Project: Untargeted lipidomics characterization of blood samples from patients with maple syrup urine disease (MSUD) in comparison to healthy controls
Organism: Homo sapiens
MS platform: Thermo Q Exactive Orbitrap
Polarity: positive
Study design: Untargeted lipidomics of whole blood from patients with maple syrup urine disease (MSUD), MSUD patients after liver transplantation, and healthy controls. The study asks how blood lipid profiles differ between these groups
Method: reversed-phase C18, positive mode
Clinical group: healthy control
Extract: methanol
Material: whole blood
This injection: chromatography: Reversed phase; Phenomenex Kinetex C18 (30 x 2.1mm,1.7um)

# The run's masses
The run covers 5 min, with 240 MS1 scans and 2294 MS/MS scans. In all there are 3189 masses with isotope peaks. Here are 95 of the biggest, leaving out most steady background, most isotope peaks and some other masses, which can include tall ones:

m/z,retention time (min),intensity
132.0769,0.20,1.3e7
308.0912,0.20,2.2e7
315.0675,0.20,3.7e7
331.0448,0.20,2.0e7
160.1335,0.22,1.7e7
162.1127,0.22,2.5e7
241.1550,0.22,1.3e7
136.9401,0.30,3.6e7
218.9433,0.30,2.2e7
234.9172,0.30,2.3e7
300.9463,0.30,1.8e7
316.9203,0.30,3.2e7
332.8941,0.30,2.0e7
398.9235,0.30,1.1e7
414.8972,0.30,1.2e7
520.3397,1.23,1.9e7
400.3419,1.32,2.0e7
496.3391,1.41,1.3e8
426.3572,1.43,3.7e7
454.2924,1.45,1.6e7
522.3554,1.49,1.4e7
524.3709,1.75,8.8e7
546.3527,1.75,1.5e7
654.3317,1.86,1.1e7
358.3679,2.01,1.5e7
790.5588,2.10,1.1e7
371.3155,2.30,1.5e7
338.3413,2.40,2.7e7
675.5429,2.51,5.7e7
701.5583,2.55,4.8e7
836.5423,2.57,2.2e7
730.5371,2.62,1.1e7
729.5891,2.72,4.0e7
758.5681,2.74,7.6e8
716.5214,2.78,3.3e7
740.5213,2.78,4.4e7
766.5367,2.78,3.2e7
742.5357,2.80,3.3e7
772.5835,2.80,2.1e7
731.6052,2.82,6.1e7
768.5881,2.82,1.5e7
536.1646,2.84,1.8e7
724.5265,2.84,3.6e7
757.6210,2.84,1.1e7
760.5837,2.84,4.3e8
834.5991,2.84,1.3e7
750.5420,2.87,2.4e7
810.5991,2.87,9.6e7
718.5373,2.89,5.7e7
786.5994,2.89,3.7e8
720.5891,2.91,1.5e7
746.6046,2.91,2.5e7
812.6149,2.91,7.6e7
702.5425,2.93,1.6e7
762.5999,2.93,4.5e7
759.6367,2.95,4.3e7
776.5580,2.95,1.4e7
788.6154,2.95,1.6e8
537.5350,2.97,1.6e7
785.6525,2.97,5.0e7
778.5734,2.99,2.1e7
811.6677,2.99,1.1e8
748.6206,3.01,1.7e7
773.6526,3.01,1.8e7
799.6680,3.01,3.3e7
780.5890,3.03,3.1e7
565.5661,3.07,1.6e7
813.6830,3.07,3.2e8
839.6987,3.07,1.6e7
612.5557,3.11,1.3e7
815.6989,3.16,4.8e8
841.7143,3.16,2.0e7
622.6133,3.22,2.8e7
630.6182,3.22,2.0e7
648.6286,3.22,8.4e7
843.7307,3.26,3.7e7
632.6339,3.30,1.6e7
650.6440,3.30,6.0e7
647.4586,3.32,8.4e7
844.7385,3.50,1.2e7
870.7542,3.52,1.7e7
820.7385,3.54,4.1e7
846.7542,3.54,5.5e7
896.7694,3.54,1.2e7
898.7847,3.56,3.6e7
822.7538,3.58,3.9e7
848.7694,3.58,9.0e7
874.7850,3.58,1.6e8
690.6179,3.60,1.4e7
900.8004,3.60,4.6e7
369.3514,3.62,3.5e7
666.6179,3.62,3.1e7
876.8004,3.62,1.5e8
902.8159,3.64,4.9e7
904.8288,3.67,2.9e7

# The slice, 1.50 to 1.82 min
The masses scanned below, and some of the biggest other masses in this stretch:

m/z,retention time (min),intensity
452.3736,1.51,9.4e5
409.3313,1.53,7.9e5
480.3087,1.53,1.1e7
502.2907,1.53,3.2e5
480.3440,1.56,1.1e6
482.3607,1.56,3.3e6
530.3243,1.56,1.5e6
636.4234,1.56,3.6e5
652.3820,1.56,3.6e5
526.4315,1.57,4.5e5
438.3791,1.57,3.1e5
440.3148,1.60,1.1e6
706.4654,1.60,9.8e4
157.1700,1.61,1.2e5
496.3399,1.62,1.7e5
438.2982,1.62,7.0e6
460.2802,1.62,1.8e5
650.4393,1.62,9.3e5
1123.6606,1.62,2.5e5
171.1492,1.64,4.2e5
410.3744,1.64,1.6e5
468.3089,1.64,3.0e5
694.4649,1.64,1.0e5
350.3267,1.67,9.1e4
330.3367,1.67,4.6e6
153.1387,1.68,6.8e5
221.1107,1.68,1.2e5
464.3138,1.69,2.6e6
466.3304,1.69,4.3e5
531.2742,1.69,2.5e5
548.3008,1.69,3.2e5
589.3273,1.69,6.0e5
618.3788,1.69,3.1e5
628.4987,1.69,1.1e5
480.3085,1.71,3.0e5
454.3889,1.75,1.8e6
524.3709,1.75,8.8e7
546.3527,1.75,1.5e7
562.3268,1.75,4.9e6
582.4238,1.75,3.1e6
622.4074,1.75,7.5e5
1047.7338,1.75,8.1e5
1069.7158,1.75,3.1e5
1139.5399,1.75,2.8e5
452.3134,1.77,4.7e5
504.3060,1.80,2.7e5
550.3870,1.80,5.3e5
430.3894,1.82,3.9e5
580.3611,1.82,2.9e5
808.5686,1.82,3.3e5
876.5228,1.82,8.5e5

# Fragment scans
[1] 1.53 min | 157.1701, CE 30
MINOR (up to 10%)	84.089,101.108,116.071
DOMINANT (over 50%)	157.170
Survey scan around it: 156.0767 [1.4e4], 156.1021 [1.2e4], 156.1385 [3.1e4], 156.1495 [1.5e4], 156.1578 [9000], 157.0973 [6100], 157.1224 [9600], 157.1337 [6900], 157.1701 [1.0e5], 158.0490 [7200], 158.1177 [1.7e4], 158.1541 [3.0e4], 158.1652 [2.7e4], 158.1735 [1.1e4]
Composition C9H21N2+; not identified further. This scan alone may not settle the call.

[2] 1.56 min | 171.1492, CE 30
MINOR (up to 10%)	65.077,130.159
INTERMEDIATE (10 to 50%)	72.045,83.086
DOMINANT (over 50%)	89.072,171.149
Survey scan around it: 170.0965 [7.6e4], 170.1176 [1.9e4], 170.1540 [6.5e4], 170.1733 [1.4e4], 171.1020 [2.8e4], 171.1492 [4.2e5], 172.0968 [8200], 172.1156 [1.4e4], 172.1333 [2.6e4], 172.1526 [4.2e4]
Likely formula C9H18N2O ([M+H]+, ion C9H19N2O+).
Assigned peaks:
  171.149 C9H19N2O+ (precursor)
  89.072 C3H9N2O+
  83.086 C6H11+
  72.045 C3H6NO+
Possible structures for C9H18N2O [M+H]+ (probability):
  3-Cyclohexyl-1,1-dimethylurea, CN(C)C(=O)NC1CCCCC1 0.36
  other 0.64

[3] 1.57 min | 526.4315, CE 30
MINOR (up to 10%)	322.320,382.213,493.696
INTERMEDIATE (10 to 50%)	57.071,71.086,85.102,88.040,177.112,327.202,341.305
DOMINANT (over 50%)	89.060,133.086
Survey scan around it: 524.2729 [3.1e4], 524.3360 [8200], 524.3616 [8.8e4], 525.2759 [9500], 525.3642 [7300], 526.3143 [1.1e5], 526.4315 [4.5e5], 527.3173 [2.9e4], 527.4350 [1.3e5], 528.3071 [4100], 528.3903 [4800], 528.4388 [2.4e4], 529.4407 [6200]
Likely formula C27H56O8 ([M+NH4]+, ion C27H60NO8+).
Assigned peaks:
  327.202 C14H31O8+
  85.102 C6H13+
  71.086 C5H11+
  57.071 C4H9+
Possible structures for C27H56O8 [M+NH4]+ (probability):
  CCCCCCCCCCCCCOCCOCCOCCOCCOCCOCCOCCO 0.22
  CCCCCCCCCCCC(C)OCCOCCOCCOCCOCCOCCOCCO (in silico) 0.06
  CC(C)CCCCCCCCCCOCCOCCOCCOCCOCCOCCOCCO 0.04
  other 0.68

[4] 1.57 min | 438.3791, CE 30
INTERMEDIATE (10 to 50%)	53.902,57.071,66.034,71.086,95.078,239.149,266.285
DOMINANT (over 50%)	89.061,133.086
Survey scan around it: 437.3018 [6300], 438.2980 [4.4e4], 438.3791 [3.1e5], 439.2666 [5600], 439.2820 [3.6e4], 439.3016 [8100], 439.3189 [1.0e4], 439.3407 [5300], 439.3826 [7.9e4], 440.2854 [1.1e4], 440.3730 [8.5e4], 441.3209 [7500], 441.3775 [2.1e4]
Likely formula C23H48O6 ([M+NH4]+, ion C23H52NO6+).
Assigned peaks:
  71.086 C5H11+
  57.071 C4H9+

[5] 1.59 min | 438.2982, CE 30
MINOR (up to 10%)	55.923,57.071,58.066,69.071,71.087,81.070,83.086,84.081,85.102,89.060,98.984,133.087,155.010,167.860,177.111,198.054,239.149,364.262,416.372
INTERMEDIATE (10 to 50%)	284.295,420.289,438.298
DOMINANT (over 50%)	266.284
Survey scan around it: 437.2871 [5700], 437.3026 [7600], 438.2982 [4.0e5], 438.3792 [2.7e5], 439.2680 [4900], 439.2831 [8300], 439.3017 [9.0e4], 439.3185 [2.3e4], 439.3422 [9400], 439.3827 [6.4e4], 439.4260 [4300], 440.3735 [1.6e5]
Composition C21H45NO6P+; not identified further.

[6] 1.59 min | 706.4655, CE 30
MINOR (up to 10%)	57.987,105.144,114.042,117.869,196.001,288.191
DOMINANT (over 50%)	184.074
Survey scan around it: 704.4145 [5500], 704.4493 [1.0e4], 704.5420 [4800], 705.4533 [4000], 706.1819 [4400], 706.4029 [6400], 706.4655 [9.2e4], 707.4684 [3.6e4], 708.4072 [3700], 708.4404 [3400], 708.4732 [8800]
Likely formula C36H68NO10P ([M+H]+, ion C36H69NO10P+).
Assigned peaks:
  184.074 C5H15NO4P+

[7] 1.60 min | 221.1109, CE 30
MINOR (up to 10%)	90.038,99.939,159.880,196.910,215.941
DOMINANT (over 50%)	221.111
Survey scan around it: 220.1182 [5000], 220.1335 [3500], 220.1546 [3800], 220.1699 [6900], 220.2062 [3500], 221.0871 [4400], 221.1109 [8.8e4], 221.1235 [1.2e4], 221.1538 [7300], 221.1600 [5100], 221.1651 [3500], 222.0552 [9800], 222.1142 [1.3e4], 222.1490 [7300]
Likely Xylazine, Cc1cccc(C)c1NC1=NCCCS1 (C12H16N2S, [M+H]+).

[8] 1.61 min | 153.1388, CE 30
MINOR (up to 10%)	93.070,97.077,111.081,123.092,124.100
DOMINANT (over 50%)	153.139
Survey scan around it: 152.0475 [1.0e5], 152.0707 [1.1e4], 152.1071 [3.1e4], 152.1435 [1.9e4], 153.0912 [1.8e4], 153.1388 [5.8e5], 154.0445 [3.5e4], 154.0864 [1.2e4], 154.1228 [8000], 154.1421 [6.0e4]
Composition C9H17N2+; not identified further.
Assigned peaks:
  153.139 C9H17N2+ (precursor)
  123.092 C7H11N2+
  97.077 C5H9N2+
  93.070 C7H9+

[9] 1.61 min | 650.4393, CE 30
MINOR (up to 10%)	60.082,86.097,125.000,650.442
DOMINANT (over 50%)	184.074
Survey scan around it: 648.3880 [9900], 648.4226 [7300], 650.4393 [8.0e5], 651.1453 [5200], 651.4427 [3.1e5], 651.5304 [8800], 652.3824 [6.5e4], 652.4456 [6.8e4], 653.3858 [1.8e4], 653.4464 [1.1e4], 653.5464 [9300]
Tentatively the lipid PC 25:1;O (C33H65NO9P, [M]+).
Assigned peaks:
  650.442 C33H65NO9P+ (precursor)
  184.074 C5H15NO4P+
  86.097 C5H12N+

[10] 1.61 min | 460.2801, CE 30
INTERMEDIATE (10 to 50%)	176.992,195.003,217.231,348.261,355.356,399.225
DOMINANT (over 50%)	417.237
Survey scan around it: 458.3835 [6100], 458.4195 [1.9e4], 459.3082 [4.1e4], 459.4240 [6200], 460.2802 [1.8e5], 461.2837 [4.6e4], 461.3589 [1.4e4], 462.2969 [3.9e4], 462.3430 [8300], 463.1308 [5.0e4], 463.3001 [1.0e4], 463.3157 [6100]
Composition C21H44NNaO6P+; not identified further. This ion alone may not settle the call.

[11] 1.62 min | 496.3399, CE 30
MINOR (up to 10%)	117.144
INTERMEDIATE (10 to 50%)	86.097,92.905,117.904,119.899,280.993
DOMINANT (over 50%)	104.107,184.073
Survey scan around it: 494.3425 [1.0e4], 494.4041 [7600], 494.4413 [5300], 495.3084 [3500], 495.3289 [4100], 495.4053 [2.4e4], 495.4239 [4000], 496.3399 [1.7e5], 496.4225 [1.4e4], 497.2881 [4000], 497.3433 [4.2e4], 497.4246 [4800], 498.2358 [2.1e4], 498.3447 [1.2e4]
Level 3: LPC 16:0 | C24H50NO7P | [M+H]+.
Assigned peaks:
  104.107 C5H14NO+
  86.097 C5H12N+

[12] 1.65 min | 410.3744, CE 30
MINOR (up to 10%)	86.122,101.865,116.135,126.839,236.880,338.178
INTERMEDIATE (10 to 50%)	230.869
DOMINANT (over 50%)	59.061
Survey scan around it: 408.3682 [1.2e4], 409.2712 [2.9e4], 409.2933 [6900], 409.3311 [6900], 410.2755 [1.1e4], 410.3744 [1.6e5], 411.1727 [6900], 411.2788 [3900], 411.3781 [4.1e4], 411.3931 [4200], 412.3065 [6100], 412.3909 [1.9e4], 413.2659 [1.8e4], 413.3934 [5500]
Best ion formula, uncertain: C22H50NO5+. The selected precursor is its M+2 isotope peak.

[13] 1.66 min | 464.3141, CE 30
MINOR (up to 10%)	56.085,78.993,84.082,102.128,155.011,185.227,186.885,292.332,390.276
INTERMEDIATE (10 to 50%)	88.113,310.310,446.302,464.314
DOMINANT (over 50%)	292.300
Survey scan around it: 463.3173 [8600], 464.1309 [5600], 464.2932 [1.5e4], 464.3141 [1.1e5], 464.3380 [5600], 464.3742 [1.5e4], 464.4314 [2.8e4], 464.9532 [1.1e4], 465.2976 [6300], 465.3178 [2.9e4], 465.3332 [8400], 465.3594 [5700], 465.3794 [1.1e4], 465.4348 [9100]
Composition C23H47NO6P+; not identified further. This scan alone may not settle the call.

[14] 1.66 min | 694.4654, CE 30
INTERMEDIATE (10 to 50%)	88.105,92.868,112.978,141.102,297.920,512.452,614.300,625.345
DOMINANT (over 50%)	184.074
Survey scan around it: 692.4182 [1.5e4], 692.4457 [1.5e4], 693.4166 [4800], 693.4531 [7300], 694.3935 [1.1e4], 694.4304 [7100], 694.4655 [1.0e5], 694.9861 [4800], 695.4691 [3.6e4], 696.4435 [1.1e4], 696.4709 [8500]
Best ion formula, uncertain: C35H69NO10P+.

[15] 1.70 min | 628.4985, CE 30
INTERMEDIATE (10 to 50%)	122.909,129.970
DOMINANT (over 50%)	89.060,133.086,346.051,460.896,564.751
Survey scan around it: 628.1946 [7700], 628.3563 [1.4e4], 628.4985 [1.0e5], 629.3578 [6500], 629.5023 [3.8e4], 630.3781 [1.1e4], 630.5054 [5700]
Best ion formula, uncertain: C32H70NO10+. Some main peaks are unassigned, so the spectrum may be mixed.

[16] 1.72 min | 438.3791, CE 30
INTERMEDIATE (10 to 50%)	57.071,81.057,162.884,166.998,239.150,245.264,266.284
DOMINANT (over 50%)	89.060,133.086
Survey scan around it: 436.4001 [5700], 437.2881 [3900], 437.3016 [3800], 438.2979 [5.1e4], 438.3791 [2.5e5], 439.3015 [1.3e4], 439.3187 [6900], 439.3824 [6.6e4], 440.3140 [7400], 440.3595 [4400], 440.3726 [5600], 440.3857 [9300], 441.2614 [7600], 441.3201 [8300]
Likely formula C23H48O6 ([M+NH4]+, ion C23H52NO6+).
Assigned peaks:
  239.150 C10H23O6+
  57.071 C4H9+
Possible structures for C23H48O6 [M+NH4]+ (probability):
  2-[2-[2-[2-(2-tridecoxyethoxy)ethoxy]ethoxy]ethoxy]ethanol, CCCCCCCCCCCCCOCCOCCOCCOCCOCCO 0.13
  CCCCCCCCCCCC(C)OCCOCCOCCOCCOCCO (in silico) 0.08
  CCCCCCCC(CCCCC)OCCOCCOCCOCCOCCO 0.03
  other 0.76

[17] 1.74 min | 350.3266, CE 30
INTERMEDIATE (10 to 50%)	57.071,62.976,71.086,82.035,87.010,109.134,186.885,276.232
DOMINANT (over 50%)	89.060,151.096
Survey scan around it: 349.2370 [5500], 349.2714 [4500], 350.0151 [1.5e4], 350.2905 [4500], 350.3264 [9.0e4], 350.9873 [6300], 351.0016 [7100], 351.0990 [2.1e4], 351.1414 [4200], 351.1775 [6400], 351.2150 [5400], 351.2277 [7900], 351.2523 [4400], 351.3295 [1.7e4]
Likely formula C19H40O4 ([M+NH4]+, ion C19H44NO4+). This scan alone may not settle the call.
Assigned peaks:
  151.096 C6H15O4+
  71.086 C5H11+
  57.071 C4H9+
Possible structures for C19H40O4 [M+NH4]+ (probability):
  2-[2-(2-tridecoxyethoxy)ethoxy]ethanol, CCCCCCCCCCCCCOCCOCCOCCO 0.38
  2-[2-[2-(11-methyldodecoxy)ethoxy]ethoxy]ethanol, CC(C)CCCCCCCCCCOCCOCCOCCO 0.03
  other 0.59

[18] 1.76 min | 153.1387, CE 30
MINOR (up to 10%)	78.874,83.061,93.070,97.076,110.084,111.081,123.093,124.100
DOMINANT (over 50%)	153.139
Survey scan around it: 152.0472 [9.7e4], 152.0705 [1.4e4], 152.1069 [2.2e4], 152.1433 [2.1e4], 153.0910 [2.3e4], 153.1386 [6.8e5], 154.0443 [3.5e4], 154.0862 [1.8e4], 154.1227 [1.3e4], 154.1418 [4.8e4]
Composition C9H17N2+; not identified further.
Assigned peaks:
  153.139 C9H17N2+ (precursor)
  123.093 C7H11N2+
  97.076 C5H9N2+
  93.070 C7H9+
  83.061 C4H7N2+

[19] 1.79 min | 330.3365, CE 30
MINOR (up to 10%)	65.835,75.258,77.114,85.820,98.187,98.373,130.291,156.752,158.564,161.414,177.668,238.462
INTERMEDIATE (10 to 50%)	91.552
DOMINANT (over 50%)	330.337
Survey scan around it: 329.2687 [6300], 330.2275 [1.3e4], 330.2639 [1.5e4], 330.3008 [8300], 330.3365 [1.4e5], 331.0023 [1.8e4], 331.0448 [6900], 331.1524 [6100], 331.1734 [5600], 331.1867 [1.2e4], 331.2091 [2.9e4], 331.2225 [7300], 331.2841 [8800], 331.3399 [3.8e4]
Best ion formula, uncertain: C20H44NO2+. This scan alone may not settle the call.

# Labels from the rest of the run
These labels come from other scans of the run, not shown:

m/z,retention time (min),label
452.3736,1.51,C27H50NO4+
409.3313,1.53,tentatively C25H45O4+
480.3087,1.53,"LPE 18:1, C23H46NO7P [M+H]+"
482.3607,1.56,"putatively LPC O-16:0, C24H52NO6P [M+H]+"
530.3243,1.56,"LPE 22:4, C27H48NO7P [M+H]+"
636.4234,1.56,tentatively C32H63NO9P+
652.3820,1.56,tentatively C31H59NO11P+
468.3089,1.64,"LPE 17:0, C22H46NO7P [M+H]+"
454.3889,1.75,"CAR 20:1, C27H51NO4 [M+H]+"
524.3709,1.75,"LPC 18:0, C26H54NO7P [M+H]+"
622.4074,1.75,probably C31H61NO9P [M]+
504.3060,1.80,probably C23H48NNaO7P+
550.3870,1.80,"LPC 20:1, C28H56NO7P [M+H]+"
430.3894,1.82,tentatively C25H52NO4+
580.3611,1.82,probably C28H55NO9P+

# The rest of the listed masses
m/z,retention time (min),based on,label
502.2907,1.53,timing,probably [M+Na]+ of the molecule that gives 480.3087 (LPE 18:1)
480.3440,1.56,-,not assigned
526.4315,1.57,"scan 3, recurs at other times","probably C27H56O8 [M+NH4]+ (perhaps background, or a peak's tail)"
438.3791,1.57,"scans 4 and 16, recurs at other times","probably C23H48O6 [M+NH4]+ (perhaps background, or a peak's tail)"
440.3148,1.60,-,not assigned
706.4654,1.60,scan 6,probably C36H68NO10P [M+H]+
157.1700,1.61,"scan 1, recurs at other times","probably C9H21N2+ (perhaps background, or a peak's tail)"
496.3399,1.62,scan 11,"LPC 16:0, C24H50NO7P [M+H]+"
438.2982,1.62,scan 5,probably C21H45NO6P+
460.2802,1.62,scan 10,probably C21H44NNaO6P+
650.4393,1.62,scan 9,"tentatively PC 25:1;O, C33H65NO9P [M]+"
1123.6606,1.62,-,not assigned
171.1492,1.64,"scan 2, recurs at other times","probably C9H18N2O [M+H]+ (perhaps background, or a peak's tail)"
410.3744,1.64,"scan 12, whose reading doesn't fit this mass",not assigned
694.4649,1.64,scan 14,tentatively C35H69NO10P+
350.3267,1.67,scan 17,probably C19H40O4 [M+NH4]+
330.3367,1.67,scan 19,tentatively C20H44NO2+
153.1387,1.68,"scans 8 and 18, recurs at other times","C9H17N2+ (perhaps background, or a peak's tail)"
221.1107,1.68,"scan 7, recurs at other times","likely Xylazine, C12H16N2S [M+H]+ (perhaps background, or a peak's tail)"
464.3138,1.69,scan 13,probably C23H47NO6P+
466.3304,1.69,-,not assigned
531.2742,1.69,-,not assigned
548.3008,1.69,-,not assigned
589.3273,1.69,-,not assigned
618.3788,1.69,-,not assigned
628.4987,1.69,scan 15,tentatively C32H70NO10+ (the spectrum may be mixed)
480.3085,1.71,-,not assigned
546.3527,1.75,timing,probably [M+Na]+ of the molecule that gives 524.3709 (LPC 18:0)
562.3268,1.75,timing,probably [M+K]+ of the molecule that gives 524.3709 (LPC 18:0)
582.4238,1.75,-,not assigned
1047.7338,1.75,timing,probably [2M+H]+ of the molecule that gives 524.3709 (LPC 18:0)
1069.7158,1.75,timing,probably [2M+Na]+ of the molecule that gives 524.3709 (LPC 18:0)
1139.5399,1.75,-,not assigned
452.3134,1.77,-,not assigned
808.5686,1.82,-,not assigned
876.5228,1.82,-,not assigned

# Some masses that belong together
- At 1.53 min, 2 masses probably come from one molecule, LPE 18:1 (C23H46NO7P): 480.3087 [M+H]+ and 502.2907 [M+Na]+.
- At 1.75 min, 5 masses probably come from one molecule, LPC 18:0 (C26H54NO7P): 524.3709 [M+H]+, 546.3527 [M+Na]+, 562.3268 [M+K]+, 1047.7338 [2M+H]+ and 1069.7158 [2M+Na]+.